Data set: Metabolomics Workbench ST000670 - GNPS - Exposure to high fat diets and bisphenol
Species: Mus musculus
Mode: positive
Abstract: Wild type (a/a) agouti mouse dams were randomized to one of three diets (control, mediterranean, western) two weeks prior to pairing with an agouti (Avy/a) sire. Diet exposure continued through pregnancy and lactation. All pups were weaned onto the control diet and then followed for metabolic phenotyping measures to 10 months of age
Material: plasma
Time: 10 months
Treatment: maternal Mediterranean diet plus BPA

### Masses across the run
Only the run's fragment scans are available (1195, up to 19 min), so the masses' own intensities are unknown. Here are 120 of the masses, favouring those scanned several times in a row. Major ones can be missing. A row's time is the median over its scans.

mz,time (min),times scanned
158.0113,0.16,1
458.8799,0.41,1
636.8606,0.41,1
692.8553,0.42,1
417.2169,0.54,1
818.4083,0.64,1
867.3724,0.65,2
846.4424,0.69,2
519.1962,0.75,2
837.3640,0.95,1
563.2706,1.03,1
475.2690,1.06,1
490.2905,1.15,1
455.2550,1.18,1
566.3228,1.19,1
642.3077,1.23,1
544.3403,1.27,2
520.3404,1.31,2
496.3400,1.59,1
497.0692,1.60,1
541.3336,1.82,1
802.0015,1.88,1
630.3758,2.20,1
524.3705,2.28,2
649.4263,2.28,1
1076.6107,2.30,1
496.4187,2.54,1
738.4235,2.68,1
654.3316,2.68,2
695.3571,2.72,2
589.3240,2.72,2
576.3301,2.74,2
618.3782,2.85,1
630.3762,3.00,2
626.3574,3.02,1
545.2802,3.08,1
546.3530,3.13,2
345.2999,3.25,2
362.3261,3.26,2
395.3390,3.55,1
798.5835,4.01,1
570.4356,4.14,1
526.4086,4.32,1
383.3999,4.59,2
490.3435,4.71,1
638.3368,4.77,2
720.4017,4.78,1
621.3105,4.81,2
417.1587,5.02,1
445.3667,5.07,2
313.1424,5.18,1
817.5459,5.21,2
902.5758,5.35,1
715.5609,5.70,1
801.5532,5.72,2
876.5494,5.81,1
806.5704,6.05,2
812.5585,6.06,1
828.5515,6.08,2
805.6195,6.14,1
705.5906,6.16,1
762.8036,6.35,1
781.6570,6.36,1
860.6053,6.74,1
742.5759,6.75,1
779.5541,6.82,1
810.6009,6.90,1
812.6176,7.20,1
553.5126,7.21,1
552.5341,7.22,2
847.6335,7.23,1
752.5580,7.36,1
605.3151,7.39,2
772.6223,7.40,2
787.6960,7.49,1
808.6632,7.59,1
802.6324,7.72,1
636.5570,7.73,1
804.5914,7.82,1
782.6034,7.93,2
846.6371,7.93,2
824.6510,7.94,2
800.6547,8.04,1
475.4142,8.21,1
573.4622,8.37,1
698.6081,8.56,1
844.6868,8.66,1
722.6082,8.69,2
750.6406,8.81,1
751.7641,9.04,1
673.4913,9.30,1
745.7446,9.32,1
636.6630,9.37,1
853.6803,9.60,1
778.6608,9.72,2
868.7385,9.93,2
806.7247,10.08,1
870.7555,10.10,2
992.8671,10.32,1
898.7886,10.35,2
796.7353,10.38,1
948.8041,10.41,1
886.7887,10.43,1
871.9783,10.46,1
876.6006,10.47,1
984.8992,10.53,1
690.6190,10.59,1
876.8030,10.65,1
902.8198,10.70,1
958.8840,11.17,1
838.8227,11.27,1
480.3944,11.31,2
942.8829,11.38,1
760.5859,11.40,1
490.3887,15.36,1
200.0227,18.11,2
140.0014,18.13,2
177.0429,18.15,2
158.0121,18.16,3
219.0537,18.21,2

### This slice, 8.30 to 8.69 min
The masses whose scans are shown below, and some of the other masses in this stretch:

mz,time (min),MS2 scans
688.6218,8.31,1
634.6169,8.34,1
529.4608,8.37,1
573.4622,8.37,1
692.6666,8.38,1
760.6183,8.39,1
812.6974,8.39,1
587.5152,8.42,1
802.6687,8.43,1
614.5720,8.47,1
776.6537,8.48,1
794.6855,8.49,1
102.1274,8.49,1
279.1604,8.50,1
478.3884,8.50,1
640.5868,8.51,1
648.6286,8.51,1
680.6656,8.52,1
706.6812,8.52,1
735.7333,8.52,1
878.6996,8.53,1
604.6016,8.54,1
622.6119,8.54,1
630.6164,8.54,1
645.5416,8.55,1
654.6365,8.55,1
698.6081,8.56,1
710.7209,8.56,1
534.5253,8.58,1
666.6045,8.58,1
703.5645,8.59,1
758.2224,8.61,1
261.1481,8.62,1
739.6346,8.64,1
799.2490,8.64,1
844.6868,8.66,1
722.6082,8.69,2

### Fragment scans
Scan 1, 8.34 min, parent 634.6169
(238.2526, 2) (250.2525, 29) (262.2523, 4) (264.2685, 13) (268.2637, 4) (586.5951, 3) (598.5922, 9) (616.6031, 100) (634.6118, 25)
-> Assigned ions: 616.6031 C41H78NO2+, 250.2525 C17H32N+. Likely formula C41H79NO3 ([M+H]+, ion C41H80NO3+). Likely class: Sphingolipids.

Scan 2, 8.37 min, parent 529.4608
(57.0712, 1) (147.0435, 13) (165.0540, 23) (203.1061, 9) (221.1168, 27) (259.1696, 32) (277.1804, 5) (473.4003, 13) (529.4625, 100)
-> Assigned ions: 473.4003 C31H53O3+, 259.1696 C17H23O2+, 221.1168 C13H17O3+, 165.0540 C9H9O3+. [M+H]+ of C35H60O3; a weak lead is CCCCCCCCCCCCCCCCCCOC(=O)C=Cc1cc(C(C)(C)C)c(O)c(C(C)(C)C)c1 or something close to it.

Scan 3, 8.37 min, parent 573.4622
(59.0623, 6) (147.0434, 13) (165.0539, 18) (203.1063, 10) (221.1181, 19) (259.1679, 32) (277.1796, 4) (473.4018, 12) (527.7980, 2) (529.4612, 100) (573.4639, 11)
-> Formula candidates: C35H61N2O4+ 0.55.

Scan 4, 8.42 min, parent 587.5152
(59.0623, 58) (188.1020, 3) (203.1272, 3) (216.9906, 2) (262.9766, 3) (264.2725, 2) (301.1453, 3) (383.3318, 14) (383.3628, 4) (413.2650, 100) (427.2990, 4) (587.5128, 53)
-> Ion formula probably C37H67N2O3+. Another ion of the same compound would help confirm this. Much of the strong signal is not assigned to this ion.

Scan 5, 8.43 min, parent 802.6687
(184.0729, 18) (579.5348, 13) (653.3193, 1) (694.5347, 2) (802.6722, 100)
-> Fragments: 579.5348 C37H71O4+, 184.0729 C5H15NO4P+. Ion formula probably C46H93NO7P+.

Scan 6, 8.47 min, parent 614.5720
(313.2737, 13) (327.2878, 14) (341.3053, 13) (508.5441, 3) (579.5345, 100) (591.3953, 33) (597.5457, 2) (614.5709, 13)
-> Peaks explained: 579.5345 C37H71O4+, 327.2878 C20H39O3+, 313.2737 C19H37O3+. Ion formula probably C37H76NO5+.

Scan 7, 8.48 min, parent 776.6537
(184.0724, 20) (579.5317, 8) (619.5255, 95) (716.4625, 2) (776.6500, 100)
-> Ion formula probably C44H91NO7P+. A better scan would help confirm this.

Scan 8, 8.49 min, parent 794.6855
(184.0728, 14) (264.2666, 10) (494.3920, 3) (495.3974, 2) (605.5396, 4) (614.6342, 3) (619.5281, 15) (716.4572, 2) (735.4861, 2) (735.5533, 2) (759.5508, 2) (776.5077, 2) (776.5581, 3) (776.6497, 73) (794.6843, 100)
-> Likely the lipid HexCer 42:1;O2 (C48H93NO8, [M+H-H2O]+).

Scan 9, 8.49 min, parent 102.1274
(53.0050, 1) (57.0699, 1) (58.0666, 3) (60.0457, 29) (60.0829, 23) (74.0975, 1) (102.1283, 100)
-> Ion formula probably C6H16N+.

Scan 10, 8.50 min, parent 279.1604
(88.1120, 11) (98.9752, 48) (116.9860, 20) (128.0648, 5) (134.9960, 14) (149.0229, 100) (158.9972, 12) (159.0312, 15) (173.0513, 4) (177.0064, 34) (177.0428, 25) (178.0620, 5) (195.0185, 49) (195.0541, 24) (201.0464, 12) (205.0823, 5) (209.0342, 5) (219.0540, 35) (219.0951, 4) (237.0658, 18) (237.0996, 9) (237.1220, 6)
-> Likely formula C16H22O4 ([M+H]+, ion C16H23O4+). Much of the strong signal is not assigned to this ion.

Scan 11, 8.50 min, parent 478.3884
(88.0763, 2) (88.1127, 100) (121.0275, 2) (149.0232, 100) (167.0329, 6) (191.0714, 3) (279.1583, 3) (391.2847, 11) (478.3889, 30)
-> Ion formula probably C29H52NO4+.

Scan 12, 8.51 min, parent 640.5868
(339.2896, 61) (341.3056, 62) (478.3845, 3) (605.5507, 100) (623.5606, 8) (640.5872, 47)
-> Peaks explained: 623.5606 C39H75O5+, 605.5507 C39H73O4+, 341.3056 C21H41O3+, 339.2896 C21H39O3+. Level 3: DG 18:0_18:1 | C39H74O5 | [M+NH4]+. Chain lengths come from the fragments; sn-positions and double-bond positions are open.

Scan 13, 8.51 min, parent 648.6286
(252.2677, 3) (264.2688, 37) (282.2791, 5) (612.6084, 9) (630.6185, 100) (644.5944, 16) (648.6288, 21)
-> Fragments are those of a ceramide. Mass fits Cer 18:1;O2/24:1, C42H81NO3, as [M+H]+.

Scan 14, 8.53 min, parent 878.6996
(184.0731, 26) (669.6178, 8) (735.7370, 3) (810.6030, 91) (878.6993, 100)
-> Ion formula probably C52H97NO7P+.

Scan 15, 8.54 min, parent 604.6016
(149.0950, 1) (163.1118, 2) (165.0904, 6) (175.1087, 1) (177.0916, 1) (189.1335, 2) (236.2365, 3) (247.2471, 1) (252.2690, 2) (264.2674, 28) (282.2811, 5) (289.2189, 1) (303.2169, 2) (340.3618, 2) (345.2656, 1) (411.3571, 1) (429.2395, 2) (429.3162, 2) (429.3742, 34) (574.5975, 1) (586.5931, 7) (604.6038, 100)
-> Fragments: 586.5931 C40H76NO+, 264.2674 C18H34N+. Ion formula C40H78NO2+; adduct and structure open. Likely class: Sphingolipids.

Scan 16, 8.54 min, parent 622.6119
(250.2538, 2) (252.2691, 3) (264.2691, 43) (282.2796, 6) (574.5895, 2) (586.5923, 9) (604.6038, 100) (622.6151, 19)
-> Fragment formulas: 604.6038 C40H78NO2+, 586.5923 C40H76NO+, 264.2691 C18H34N+. The fragments point to ceramide: Cer 18:1;O2/22:0, C40H79NO3, [M+H]+. Double-bond positions are not determined.

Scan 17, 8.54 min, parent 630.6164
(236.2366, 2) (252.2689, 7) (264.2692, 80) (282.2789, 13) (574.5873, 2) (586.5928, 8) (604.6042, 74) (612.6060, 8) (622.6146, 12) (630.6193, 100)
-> Comes out with scan 13, and the two masses fit one molecule, C42H81NO3, as [M+H]+ there and [M+H-H2O]+ here. The ion is then C42H80NO2+.

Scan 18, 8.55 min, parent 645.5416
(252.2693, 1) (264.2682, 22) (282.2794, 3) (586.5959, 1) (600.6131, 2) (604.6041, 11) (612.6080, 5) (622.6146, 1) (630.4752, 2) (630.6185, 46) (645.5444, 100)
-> Elutes with scan 12, and the two masses fit one molecule, C39H74O5, as [M+NH4]+ there and [M+Na]+ here. The ion is then C39H74NaO5+.

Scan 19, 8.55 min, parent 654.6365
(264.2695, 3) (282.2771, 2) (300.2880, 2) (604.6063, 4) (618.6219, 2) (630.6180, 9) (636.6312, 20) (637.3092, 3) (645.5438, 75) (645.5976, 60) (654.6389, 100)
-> Reads as inorganic or metal-containing ion.

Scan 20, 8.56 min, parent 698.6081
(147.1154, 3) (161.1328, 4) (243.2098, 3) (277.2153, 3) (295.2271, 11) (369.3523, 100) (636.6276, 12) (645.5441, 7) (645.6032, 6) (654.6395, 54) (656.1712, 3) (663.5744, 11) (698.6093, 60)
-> Peaks explained: 663.5744 C45H75O3+, 369.3523 C27H45+. Likely formula C45H76O4 ([M+NH4]+, ion C45H80NO4+).

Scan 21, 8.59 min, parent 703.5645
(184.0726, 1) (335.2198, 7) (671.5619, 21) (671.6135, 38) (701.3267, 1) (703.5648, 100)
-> Appears at about the same time as scan 20, and together they fit one molecule, C45H76O4, as [M+NH4]+ there and [M+Na]+ here. That would make the ion C45H76NaO4+.

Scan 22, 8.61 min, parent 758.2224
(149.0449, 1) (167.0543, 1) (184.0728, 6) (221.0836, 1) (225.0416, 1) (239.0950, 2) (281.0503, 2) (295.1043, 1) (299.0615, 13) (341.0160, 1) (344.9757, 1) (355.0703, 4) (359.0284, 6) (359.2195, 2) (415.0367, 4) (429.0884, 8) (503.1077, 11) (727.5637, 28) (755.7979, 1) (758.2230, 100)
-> Reads as siloxane background ion.

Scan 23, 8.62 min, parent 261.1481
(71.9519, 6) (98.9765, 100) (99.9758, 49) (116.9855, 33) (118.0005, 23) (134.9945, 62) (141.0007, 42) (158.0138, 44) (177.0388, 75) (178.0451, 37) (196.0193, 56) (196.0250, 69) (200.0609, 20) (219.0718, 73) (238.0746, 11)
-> Ion formula probably C16H21O3+. A better scan would help confirm this. Much of the strong signal is not assigned to this ion.

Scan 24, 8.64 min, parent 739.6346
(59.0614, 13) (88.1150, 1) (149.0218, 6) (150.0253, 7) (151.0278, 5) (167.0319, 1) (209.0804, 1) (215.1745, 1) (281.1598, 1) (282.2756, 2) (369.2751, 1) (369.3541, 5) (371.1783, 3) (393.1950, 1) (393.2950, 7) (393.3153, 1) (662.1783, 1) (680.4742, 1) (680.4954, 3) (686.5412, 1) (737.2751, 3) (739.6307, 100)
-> Ion formula probably C47H83N2O4+. Another ion of the same compound would help confirm this.

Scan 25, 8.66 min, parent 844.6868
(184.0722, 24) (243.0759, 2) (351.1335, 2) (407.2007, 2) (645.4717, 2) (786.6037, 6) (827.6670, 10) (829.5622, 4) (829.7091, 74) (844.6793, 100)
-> Assigned product ions: 786.6037 C44H85NO8P+, 184.0722 C5H15NO4P+. Ion formula C48H95NO8P+; adduct and structure open.

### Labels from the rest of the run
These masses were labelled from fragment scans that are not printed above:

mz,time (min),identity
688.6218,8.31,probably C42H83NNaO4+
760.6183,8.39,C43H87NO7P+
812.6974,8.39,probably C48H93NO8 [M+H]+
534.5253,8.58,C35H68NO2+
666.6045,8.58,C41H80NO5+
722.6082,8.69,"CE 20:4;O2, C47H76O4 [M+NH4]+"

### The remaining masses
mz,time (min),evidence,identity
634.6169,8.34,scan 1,probably C41H79NO3 [M+H]+
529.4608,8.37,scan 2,"tentatively CCCCCCCCCCCCCCCCCCOC(=O)C=Cc1cc(C(C)(C)C)c(O)c(C(C)(C)C)c1 or an isomer, C35H60O3 [M+H]+, usually a lab contaminant"
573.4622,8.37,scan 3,unassigned
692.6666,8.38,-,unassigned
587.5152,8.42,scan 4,tentatively C37H67N2O3+ (the spectrum may be mixed)
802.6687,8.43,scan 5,tentatively C46H93NO7P+
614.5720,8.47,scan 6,tentatively C37H76NO5+
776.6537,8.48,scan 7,tentatively C44H91NO7P+
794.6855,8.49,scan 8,"likely HexCer 42:1;O2, C48H93NO8 [M+H-H2O]+"
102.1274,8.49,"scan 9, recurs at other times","tentatively C6H16N+ (perhaps background, or a peak's tail)"
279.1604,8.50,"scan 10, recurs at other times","probably C16H22O4 [M+H]+ (the spectrum may be mixed) (perhaps background, or a peak's tail)"
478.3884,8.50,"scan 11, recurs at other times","tentatively C29H52NO4+ (perhaps background, or a peak's tail)"
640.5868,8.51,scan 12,"DG 18:0_18:1, C39H74O5 [M+NH4]+"
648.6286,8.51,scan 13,"Cer 18:1;O2/24:1, C42H81NO3 [M+H]+"
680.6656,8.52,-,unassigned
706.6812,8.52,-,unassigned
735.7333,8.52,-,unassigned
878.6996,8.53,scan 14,tentatively C52H97NO7P+
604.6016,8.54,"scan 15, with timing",probably [M+H-H2O]+ of the molecule that gives 622.6119 (Cer 18:1;O2/22:0)
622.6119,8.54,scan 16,"Cer 18:1;O2/22:0, C40H79NO3 [M+H]+"
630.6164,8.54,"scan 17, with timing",probably [M+H-H2O]+ of the molecule that gives 648.6286 (Cer 18:1;O2/24:1)
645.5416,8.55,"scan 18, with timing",probably [M+Na]+ of the molecule that gives 640.5868 (DG 18:0_18:1)
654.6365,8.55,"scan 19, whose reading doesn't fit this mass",unassigned
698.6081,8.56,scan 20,probably C45H76O4 [M+NH4]+
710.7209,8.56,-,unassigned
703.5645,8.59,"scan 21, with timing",probably [M+Na]+ of the molecule that gives 698.6081 (C45H76O4)
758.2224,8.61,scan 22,probably a siloxane background ion
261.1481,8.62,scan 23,tentatively C16H21O3+ (the spectrum may be mixed)
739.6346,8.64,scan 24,tentatively C47H83N2O4+
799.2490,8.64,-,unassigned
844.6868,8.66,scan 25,probably C48H95NO8P+

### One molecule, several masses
- At 8.51 min, 2 masses probably come from one molecule, DG 18:0_18:1 (C39H74O5): 640.5868 [M+NH4]+ and 645.5416 [M+Na]+.
- At 8.51 min, 2 masses probably come from one molecule, Cer 18:1;O2/24:1 (C42H81NO3): 648.6286 [M+H]+ and 630.6164 [M+H-H2O]+.
- At 8.54 min, 2 masses probably come from one molecule, Cer 18:1;O2/22:0 (C40H79NO3): 622.6119 [M+H]+ and 604.6016 [M+H-H2O]+.
- At 8.56 min, 2 masses probably come from one molecule, C45H76O4: 698.6081 [M+NH4]+ and 703.5645 [M+Na]+.